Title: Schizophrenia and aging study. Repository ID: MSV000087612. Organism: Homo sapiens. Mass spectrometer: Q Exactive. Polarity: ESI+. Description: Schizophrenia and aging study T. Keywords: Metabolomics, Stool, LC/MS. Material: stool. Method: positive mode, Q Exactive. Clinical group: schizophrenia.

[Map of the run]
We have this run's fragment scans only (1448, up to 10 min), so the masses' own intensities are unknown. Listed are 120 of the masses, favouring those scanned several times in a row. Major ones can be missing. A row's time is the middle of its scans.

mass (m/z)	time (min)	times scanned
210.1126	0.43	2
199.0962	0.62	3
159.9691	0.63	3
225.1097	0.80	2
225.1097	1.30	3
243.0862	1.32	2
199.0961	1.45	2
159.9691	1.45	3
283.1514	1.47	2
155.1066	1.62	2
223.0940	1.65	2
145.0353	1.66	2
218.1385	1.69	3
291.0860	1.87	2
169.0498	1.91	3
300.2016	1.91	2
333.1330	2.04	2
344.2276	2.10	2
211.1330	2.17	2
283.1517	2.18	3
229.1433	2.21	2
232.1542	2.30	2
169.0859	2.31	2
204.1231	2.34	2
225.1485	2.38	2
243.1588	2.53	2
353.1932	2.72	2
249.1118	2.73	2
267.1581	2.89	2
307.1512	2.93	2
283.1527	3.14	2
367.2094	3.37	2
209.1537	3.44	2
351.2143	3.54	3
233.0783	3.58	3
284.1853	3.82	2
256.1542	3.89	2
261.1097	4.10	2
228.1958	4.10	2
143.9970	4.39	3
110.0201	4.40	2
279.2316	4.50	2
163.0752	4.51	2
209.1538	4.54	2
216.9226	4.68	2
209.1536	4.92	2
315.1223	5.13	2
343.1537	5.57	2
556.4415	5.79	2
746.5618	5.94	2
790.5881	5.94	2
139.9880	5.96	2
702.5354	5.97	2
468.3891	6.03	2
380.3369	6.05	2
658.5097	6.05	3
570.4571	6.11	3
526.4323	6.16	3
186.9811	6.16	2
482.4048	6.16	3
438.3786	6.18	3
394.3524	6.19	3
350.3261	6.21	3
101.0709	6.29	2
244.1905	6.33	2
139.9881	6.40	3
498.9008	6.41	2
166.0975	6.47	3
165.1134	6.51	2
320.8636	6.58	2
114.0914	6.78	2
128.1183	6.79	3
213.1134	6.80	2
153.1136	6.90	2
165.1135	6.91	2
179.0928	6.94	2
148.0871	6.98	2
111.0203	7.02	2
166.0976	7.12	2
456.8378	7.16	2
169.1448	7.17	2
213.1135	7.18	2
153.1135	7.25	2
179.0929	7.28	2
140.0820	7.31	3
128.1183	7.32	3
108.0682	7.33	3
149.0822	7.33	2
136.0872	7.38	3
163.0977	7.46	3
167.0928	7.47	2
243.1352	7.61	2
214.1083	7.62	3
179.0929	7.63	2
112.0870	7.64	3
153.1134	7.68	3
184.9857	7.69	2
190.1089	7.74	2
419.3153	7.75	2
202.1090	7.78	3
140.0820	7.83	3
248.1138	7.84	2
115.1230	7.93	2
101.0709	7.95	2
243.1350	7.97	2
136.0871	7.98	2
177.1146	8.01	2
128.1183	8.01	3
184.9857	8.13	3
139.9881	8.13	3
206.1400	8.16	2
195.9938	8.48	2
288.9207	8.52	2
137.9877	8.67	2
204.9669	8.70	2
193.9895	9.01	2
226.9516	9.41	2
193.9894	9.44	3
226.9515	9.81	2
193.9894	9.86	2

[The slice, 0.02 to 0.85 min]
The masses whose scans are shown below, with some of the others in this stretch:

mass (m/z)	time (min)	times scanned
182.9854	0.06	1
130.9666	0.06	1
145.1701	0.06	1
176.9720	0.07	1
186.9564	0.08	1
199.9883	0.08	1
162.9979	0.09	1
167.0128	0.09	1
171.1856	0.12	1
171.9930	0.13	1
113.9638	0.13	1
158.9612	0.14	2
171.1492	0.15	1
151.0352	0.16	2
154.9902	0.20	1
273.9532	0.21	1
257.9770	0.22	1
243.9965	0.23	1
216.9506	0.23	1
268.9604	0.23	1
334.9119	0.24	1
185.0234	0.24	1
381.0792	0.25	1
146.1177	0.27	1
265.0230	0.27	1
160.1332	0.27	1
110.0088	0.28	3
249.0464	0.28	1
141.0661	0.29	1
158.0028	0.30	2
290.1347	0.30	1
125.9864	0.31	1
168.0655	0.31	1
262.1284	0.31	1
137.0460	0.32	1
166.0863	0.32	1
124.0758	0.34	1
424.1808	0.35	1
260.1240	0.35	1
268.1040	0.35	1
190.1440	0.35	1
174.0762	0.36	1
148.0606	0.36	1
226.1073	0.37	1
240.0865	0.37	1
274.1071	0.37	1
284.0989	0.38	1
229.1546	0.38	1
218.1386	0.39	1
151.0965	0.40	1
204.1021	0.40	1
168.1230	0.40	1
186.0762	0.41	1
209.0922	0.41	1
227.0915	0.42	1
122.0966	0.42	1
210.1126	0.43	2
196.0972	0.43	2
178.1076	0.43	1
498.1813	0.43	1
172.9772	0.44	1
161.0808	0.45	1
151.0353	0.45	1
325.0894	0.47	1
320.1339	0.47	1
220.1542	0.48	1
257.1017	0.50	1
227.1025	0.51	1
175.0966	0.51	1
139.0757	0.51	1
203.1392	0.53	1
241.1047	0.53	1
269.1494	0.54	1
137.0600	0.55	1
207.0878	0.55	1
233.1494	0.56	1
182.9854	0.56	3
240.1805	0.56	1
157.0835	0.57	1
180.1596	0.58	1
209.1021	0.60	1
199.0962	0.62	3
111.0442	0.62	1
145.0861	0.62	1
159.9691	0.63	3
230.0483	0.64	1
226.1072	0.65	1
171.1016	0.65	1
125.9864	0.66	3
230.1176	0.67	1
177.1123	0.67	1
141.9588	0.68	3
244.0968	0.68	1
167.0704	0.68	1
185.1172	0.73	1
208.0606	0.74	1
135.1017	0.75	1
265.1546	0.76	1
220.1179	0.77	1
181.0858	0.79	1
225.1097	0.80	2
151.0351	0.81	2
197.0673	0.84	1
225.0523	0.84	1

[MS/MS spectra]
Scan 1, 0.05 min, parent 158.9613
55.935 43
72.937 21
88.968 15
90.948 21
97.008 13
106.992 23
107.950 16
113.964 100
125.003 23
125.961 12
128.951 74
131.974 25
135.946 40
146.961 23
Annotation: Likely inorganic or metal-containing ion. Confidence 0.80.

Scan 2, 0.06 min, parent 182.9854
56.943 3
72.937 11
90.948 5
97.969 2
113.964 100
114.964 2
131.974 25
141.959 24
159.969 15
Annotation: Likely inorganic or metal-containing ion. Confidence 0.80.

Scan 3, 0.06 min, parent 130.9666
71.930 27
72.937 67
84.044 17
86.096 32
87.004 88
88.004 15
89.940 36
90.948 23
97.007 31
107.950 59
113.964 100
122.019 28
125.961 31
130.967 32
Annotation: Probably not a sample metabolite as such: iron adduct ion, FeC2H5NO2+. Confidence 0.97.

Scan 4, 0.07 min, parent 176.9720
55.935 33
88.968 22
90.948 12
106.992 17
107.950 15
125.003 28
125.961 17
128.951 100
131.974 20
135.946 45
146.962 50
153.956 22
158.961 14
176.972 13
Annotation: Likely inorganic or metal-containing ion. Confidence 0.80.

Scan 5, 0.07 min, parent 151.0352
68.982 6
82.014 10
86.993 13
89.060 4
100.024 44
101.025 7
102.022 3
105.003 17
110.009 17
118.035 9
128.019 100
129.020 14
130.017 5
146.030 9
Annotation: Probably not a sample metabolite as such: magnesium adduct ion, MgC5H7N2O2+. Confidence 0.79.

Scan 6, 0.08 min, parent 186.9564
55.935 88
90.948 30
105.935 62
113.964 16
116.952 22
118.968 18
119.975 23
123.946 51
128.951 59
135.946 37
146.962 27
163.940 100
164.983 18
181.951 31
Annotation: Likely inorganic or metal-containing ion. Confidence 0.80.

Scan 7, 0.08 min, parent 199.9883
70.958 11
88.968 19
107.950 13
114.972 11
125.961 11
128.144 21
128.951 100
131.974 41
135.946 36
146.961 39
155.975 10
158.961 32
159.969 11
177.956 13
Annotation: Likely inorganic or metal-containing ion. Confidence 0.80.

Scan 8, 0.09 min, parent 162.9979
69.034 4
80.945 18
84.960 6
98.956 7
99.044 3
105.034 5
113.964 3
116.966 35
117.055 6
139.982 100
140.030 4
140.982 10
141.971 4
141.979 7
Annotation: Likely inorganic or metal-containing ion. Confidence 0.80.

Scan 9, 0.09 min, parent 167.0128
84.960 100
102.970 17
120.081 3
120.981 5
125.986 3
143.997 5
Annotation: Likely inorganic or metal-containing ion. Confidence 0.80.

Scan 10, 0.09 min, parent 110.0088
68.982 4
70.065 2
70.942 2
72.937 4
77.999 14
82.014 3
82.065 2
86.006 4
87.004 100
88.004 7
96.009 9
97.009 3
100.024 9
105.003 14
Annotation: Probably not a sample metabolite as such: magnesium adduct ion, MgC3H4NO2+. Confidence 0.94.

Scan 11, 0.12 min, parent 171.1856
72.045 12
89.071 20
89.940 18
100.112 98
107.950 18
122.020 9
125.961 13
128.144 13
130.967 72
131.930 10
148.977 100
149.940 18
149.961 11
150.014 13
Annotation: Composition C10H23N2+; not identified further. A better scan would help confirm this. Much of the strong signal is not assigned to this ion.

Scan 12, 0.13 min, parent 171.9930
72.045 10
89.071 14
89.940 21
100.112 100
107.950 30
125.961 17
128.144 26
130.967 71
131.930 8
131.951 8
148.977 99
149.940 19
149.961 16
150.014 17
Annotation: Likely inorganic or metal-containing ion. Confidence 0.80.

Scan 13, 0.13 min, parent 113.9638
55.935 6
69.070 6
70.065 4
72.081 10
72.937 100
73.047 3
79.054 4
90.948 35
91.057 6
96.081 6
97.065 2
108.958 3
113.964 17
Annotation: Probably not a sample metabolite as such: iron adduct ion, FeC2H4NO+. Confidence 0.97.

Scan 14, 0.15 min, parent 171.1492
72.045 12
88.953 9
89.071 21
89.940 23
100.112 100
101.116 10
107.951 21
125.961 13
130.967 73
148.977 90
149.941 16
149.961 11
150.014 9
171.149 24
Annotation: Likely formula C9H18N2O ([M+H]+, ion C9H19N2O+). Much of the strong signal is not assigned to this ion.

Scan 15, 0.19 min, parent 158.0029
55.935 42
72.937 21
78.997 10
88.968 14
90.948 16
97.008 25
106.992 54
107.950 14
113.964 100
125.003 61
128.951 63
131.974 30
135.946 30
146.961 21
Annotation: Likely inorganic or metal-containing ion. A better scan would help confirm this. Confidence 0.78.

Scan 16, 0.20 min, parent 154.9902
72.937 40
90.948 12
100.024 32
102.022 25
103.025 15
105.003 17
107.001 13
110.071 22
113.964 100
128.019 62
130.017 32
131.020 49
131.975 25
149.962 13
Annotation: Likely inorganic or metal-containing ion. A better scan would help confirm this. Confidence 0.78.

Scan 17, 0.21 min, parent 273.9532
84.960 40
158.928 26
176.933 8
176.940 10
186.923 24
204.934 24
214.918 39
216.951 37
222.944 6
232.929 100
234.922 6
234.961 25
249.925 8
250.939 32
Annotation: Likely inorganic or metal-containing ion. Confidence 0.80.

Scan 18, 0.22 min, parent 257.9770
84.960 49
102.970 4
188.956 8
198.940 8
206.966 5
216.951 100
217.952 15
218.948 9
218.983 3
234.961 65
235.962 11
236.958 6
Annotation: Likely inorganic or metal-containing ion. Confidence 0.80.

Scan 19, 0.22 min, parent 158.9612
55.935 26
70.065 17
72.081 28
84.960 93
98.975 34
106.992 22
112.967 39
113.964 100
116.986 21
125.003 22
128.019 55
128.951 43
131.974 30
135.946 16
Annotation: Likely inorganic or metal-containing ion. Confidence 0.80.

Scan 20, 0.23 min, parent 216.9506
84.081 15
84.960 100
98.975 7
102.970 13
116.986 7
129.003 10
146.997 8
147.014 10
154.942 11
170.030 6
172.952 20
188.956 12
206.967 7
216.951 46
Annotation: Likely inorganic or metal-containing ion. A better scan would help confirm this. Confidence 0.78.

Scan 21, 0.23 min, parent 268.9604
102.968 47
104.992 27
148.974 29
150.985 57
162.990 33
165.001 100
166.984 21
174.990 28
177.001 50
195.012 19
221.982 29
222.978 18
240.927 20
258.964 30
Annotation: Tentative composition C9H6N2O2PS2+. A better scan would help confirm this.

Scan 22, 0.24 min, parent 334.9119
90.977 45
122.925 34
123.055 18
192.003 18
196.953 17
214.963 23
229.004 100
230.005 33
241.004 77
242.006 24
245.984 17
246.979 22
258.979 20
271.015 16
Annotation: Likely inorganic or metal-containing ion. A better scan would help confirm this. Confidence 0.64.

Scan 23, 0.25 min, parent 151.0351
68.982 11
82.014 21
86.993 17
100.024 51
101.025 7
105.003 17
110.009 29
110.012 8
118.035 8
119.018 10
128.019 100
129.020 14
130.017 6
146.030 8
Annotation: Probably not a sample metabolite as such: magnesium adduct ion, MgC5H7N2O2+. A better scan would help confirm this. Confidence 0.77.

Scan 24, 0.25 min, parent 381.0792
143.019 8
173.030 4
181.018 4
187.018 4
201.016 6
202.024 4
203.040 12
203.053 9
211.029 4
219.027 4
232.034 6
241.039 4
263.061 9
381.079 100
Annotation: Tentative composition C15H18NaO10+. A better scan would help confirm this. Confidence 0.86.
Peaks: m/z 381.079 C15H18NaO10+ precursor | m/z 232.034 C10H9NaO5+• | m/z 219.027 C9H8NaO5+ | m/z 203.053 C6H12NaO6+ | m/z 202.024 C9H7NaO4+• | m/z 201.016 C9H6NaO4+

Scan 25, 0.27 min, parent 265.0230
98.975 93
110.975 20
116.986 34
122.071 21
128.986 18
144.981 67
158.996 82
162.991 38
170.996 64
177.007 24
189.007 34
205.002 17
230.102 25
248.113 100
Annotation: Probably not a sample metabolite as such: calcium adduct ion, CaC7H13O8+. Confidence 0.52.

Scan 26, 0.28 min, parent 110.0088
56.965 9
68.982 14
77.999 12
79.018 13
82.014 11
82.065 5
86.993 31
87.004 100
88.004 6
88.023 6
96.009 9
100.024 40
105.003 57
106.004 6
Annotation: Probably not a sample metabolite as such: magnesium adduct ion, MgC3H4NO2+. Confidence 0.94.

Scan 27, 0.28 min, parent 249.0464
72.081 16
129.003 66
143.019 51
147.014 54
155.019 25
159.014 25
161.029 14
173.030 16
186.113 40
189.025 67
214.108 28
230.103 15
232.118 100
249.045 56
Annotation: Precursor loses C2H4O2 to 189.025.

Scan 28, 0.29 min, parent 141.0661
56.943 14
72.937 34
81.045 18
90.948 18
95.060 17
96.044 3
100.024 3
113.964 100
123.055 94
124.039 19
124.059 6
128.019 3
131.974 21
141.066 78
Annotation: Tentative composition C6H9N2O2+.

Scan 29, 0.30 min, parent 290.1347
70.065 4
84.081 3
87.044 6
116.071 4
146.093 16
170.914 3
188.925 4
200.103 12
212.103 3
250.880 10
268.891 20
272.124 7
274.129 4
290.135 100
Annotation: Composition C11H20N3O6+; not identified further. Confidence 0.93.
Peaks: m/z 290.135 C11H20N3O6+ precursor | m/z 272.124 C11H18N3O5+ (loss of H2O) | m/z 212.103 C9H14N3O3+ (loss of C2H6O3) | m/z 200.103 C8H14N3O3+ (loss of C3H6O3) | m/z 146.093 C5H12N3O2+ | m/z 116.071 C5H10NO2+ | m/z 87.044 C4H7O2+ | m/z 84.081 C5H10N+ | m/z 70.065 C4H8N+

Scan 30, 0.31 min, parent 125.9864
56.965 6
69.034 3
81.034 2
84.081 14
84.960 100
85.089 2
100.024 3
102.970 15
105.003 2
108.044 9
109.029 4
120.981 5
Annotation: Likely inorganic or metal-containing ion. Confidence 0.80.

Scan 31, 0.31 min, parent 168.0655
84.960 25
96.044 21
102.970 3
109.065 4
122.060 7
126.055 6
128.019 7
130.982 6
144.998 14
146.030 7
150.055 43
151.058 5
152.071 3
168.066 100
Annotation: Likely formula C8H9NO3 ([M+H]+, ion C8H10NO3+). Confidence 0.74.
Peaks: m/z 168.066 C8H10NO3+ precursor | m/z 150.055 C8H8NO2+ (loss of H2O) | m/z 126.055 C6H8NO2+ (loss of C2H2O) | m/z 122.060 C7H8NO+ (loss of CH2O2) | m/z 109.065 C7H9O+ (loss of CHNO2) | m/z 96.044 C5H6NO+ (loss of C3H4O2)

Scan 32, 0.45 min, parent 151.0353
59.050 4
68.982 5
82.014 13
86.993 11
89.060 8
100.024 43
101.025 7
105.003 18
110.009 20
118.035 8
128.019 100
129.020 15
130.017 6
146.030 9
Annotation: Probably not a sample metabolite as such: magnesium adduct ion, MgC5H7N2O2+. Confidence 0.79.

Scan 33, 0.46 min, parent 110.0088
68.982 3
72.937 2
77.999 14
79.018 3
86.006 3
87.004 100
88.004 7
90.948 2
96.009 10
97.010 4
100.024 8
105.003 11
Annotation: Probably not a sample metabolite as such: magnesium adduct ion, MgC3H4NO2+. Confidence 0.94.

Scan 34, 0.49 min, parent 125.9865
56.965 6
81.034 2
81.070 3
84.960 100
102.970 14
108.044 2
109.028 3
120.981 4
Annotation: Probably not a sample metabolite as such: calcium adduct ion, CaC3H4NO2+. Confidence 0.65.

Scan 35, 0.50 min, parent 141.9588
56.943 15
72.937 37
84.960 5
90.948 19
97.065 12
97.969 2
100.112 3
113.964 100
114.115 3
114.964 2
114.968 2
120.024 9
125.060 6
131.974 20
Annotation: Likely inorganic or metal-containing ion. Confidence 0.80.

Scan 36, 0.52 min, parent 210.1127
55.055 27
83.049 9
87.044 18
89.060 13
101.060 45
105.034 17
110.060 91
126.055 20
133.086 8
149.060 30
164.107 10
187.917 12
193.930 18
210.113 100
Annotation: Composition C11H16NO3+; not identified further. A better scan would help confirm this. Confidence 0.97.
Peaks: m/z 210.113 C11H16NO3+ precursor | m/z 164.107 C10H14NO+ (loss of CH2O2) | m/z 149.060 C9H9O2+ (loss of C2H7NO) | m/z 126.055 C6H8NO2+ (loss of C5H8O) | m/z 110.060 C6H8NO+ | m/z 105.034 C7H5O+ | m/z 101.060 C5H9O2+ | m/z 87.044 C4H7O2+ | m/z 83.049 C5H7O+ | m/z 55.055 C4H7+

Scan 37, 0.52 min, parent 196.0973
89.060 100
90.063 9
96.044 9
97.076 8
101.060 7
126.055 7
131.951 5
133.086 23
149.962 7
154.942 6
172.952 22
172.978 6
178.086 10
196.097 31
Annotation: Tentative composition C10H14NO3+. A better scan would help confirm this. Confidence 0.83.
Peaks: m/z 196.097 C10H14NO3+ precursor | m/z 178.086 C10H12NO2+ (loss of H2O) | m/z 126.055 C6H8NO2+ (loss of C4H6O) | m/z 101.060 C5H9O2+ (loss of C5H5NO) | m/z 96.044 C5H6NO+ | m/z 89.060 C4H9O2+

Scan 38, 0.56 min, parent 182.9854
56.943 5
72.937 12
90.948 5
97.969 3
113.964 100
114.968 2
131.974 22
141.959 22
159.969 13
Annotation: Likely inorganic or metal-containing ion. Confidence 0.80.

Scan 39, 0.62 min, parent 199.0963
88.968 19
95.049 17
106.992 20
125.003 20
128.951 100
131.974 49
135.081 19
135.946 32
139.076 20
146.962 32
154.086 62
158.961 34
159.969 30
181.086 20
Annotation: Composition C10H15O4+; not identified further. A better scan would help confirm this. Much of the strong signal is not assigned to this ion.

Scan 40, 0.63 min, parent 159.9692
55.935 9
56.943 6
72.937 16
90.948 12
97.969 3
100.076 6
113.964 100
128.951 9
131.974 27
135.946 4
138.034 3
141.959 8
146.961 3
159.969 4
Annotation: Likely inorganic or metal-containing ion. Confidence 0.80.

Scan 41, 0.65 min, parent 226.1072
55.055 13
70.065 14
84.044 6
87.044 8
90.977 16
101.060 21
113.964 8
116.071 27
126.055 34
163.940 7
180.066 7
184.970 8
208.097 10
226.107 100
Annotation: Likely formula C11H15NO4 ([M+H]+, ion C11H16NO4+). Confidence 0.84.
Peaks: m/z 226.107 C11H16NO4+ precursor | m/z 208.097 C11H14NO3+ (loss of H2O) | m/z 180.066 C9H10NO3+ (loss of C2H6O) | m/z 126.055 C6H8NO2+ | m/z 116.071 C5H10NO2+ | m/z 101.060 C5H9O2+ | m/z 87.044 C4H7O2+ | m/z 84.044 C4H6NO+ | m/z 70.065 C4H8N+ | m/z 55.055 C4H7+

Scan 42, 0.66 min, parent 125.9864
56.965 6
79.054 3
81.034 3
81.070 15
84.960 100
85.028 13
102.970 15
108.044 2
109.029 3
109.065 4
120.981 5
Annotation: Probably not a sample metabolite as such: calcium adduct ion, CaC3H4NO2+. Confidence 0.65.

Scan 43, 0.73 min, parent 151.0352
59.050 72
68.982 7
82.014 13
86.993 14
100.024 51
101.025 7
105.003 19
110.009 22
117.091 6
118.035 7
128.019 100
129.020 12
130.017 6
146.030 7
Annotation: Probably not a sample metabolite as such: magnesium adduct ion, MgC5H7N2O2+. A better scan would help confirm this. Confidence 0.77.

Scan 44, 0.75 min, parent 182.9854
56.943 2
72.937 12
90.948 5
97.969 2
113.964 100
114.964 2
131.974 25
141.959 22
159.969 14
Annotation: Likely inorganic or metal-containing ion. Confidence 0.80.

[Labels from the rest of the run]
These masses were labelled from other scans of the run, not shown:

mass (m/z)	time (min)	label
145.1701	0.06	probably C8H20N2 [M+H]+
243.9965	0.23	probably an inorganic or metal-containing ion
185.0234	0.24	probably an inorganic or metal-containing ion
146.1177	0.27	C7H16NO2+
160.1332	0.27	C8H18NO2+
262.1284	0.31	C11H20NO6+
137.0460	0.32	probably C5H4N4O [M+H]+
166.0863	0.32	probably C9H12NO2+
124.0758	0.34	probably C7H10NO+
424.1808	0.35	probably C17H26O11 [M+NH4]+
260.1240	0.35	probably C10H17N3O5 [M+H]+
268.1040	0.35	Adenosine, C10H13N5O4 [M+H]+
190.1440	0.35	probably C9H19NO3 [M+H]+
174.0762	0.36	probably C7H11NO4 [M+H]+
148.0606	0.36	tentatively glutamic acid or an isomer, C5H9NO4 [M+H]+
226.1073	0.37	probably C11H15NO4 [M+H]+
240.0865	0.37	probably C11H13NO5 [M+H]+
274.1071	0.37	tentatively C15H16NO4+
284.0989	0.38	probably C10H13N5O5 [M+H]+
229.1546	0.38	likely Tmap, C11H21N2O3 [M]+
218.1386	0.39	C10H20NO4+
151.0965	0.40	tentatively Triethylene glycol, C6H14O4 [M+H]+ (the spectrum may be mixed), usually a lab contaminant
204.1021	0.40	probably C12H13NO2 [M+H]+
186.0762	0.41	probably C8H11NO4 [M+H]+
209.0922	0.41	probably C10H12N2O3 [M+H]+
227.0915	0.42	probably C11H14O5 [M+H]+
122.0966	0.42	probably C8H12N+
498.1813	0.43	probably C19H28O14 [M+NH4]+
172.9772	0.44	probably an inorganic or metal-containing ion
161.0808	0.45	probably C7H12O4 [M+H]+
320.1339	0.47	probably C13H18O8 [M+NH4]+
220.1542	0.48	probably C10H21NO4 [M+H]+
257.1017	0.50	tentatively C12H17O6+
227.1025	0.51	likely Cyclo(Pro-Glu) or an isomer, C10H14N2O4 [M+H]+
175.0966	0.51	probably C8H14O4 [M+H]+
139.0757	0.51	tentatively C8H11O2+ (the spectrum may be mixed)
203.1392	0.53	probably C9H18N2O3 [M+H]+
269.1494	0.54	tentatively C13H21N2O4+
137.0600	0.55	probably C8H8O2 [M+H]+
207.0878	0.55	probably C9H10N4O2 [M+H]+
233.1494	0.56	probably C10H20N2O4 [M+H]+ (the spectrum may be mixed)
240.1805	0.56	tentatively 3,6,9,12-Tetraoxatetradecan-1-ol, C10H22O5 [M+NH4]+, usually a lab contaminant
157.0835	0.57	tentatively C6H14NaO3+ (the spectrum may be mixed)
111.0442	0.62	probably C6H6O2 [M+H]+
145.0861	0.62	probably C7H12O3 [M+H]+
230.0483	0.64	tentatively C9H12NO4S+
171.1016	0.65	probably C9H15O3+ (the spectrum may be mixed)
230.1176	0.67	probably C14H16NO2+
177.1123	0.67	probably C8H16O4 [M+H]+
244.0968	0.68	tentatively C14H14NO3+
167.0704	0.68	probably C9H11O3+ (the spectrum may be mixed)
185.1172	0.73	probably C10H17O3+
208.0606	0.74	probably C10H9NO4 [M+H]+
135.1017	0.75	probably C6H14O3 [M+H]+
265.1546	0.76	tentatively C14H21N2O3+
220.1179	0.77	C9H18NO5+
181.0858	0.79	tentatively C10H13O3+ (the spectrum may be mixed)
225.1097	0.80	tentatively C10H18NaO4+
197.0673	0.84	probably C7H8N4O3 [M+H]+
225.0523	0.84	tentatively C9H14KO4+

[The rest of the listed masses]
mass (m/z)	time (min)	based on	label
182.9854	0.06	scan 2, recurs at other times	probably an inorganic or metal-containing ion (perhaps background, or a peak's tail)
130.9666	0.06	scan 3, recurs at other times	probably an iron adduct ion (perhaps background, or a peak's tail)
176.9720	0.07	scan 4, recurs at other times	probably an inorganic or metal-containing ion (perhaps background, or a peak's tail)
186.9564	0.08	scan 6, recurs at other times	probably an inorganic or metal-containing ion (perhaps background, or a peak's tail)
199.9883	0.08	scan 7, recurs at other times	probably an inorganic or metal-containing ion (perhaps background, or a peak's tail)
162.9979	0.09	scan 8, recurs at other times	probably an inorganic or metal-containing ion (perhaps background, or a peak's tail)
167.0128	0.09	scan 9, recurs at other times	probably an inorganic or metal-containing ion (perhaps background, or a peak's tail)
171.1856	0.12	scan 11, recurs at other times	probably C10H23N2+ (the spectrum may be mixed) (perhaps background, or a peak's tail)
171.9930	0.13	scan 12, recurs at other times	probably an inorganic or metal-containing ion (perhaps background, or a peak's tail)
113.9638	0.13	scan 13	probably an iron adduct ion
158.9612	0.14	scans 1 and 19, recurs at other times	probably an inorganic or metal-containing ion (perhaps background, or a peak's tail)
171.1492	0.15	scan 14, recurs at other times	probably C9H18N2O [M+H]+ (the spectrum may be mixed) (perhaps background, or a peak's tail)
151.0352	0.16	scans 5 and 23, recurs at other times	probably a magnesium adduct ion (perhaps background, or a peak's tail)
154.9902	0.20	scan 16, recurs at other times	probably an inorganic or metal-containing ion (perhaps background, or a peak's tail)
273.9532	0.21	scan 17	probably an inorganic or metal-containing ion
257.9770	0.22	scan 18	probably an inorganic or metal-containing ion
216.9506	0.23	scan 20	probably an inorganic or metal-containing ion
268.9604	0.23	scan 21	tentatively C9H6N2O2PS2+
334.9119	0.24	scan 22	probably an inorganic or metal-containing ion
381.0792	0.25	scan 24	tentatively C15H18NaO10+
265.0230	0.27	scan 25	probably a calcium adduct ion
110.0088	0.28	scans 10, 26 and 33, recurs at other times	probably a magnesium adduct ion (perhaps background, or a peak's tail)
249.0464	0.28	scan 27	unlabelled
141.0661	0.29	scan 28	tentatively C6H9N2O2+
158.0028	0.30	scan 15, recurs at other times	probably an inorganic or metal-containing ion (perhaps background, or a peak's tail)
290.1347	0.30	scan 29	C11H20N3O6+
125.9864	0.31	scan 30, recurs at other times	probably an inorganic or metal-containing ion (perhaps background, or a peak's tail)
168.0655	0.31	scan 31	probably C8H9NO3 [M+H]+
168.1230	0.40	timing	probably [M+NH4]+ of the molecule that gives 151.0965 (tentatively Triethylene glycol), usually a lab contaminant
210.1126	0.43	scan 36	probably C11H16NO3+
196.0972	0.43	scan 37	tentatively C10H14NO3+
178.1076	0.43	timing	probably [M+NH4]+ of the molecule that gives 161.0808 (C7H12O4)
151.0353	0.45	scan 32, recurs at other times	probably a magnesium adduct ion (perhaps background, or a peak's tail)
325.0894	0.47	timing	probably [M+Na]+ of the molecule that gives 320.1339 (C13H18O8)
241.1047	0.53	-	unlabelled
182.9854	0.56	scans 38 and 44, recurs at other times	probably an inorganic or metal-containing ion (perhaps background, or a peak's tail)
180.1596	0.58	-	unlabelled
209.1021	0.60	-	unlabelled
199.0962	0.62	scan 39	probably C10H15O4+ (the spectrum may be mixed)
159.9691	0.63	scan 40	probably an inorganic or metal-containing ion
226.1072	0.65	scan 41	probably C11H15NO4 [M+H]+
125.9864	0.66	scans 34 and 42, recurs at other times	probably a calcium adduct ion (perhaps background, or a peak's tail)
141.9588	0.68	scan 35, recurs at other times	probably an inorganic or metal-containing ion (perhaps background, or a peak's tail)
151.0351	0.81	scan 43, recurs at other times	probably a magnesium adduct ion (perhaps background, or a peak's tail)

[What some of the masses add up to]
- At 0.40 min, 2 masses probably come from one molecule, tentatively Triethylene glycol (C6H14O4), usually a lab contaminant: 151.0965 [M+H]+ and 168.1230 [M+NH4]+.
- At 0.45 min, 2 masses probably come from one molecule, C7H12O4: 161.0808 [M+H]+ and 178.1076 [M+NH4]+.
- At 0.47 min, 2 masses probably come from one molecule, C13H18O8: 320.1339 [M+NH4]+ and 325.0894 [M+Na]+.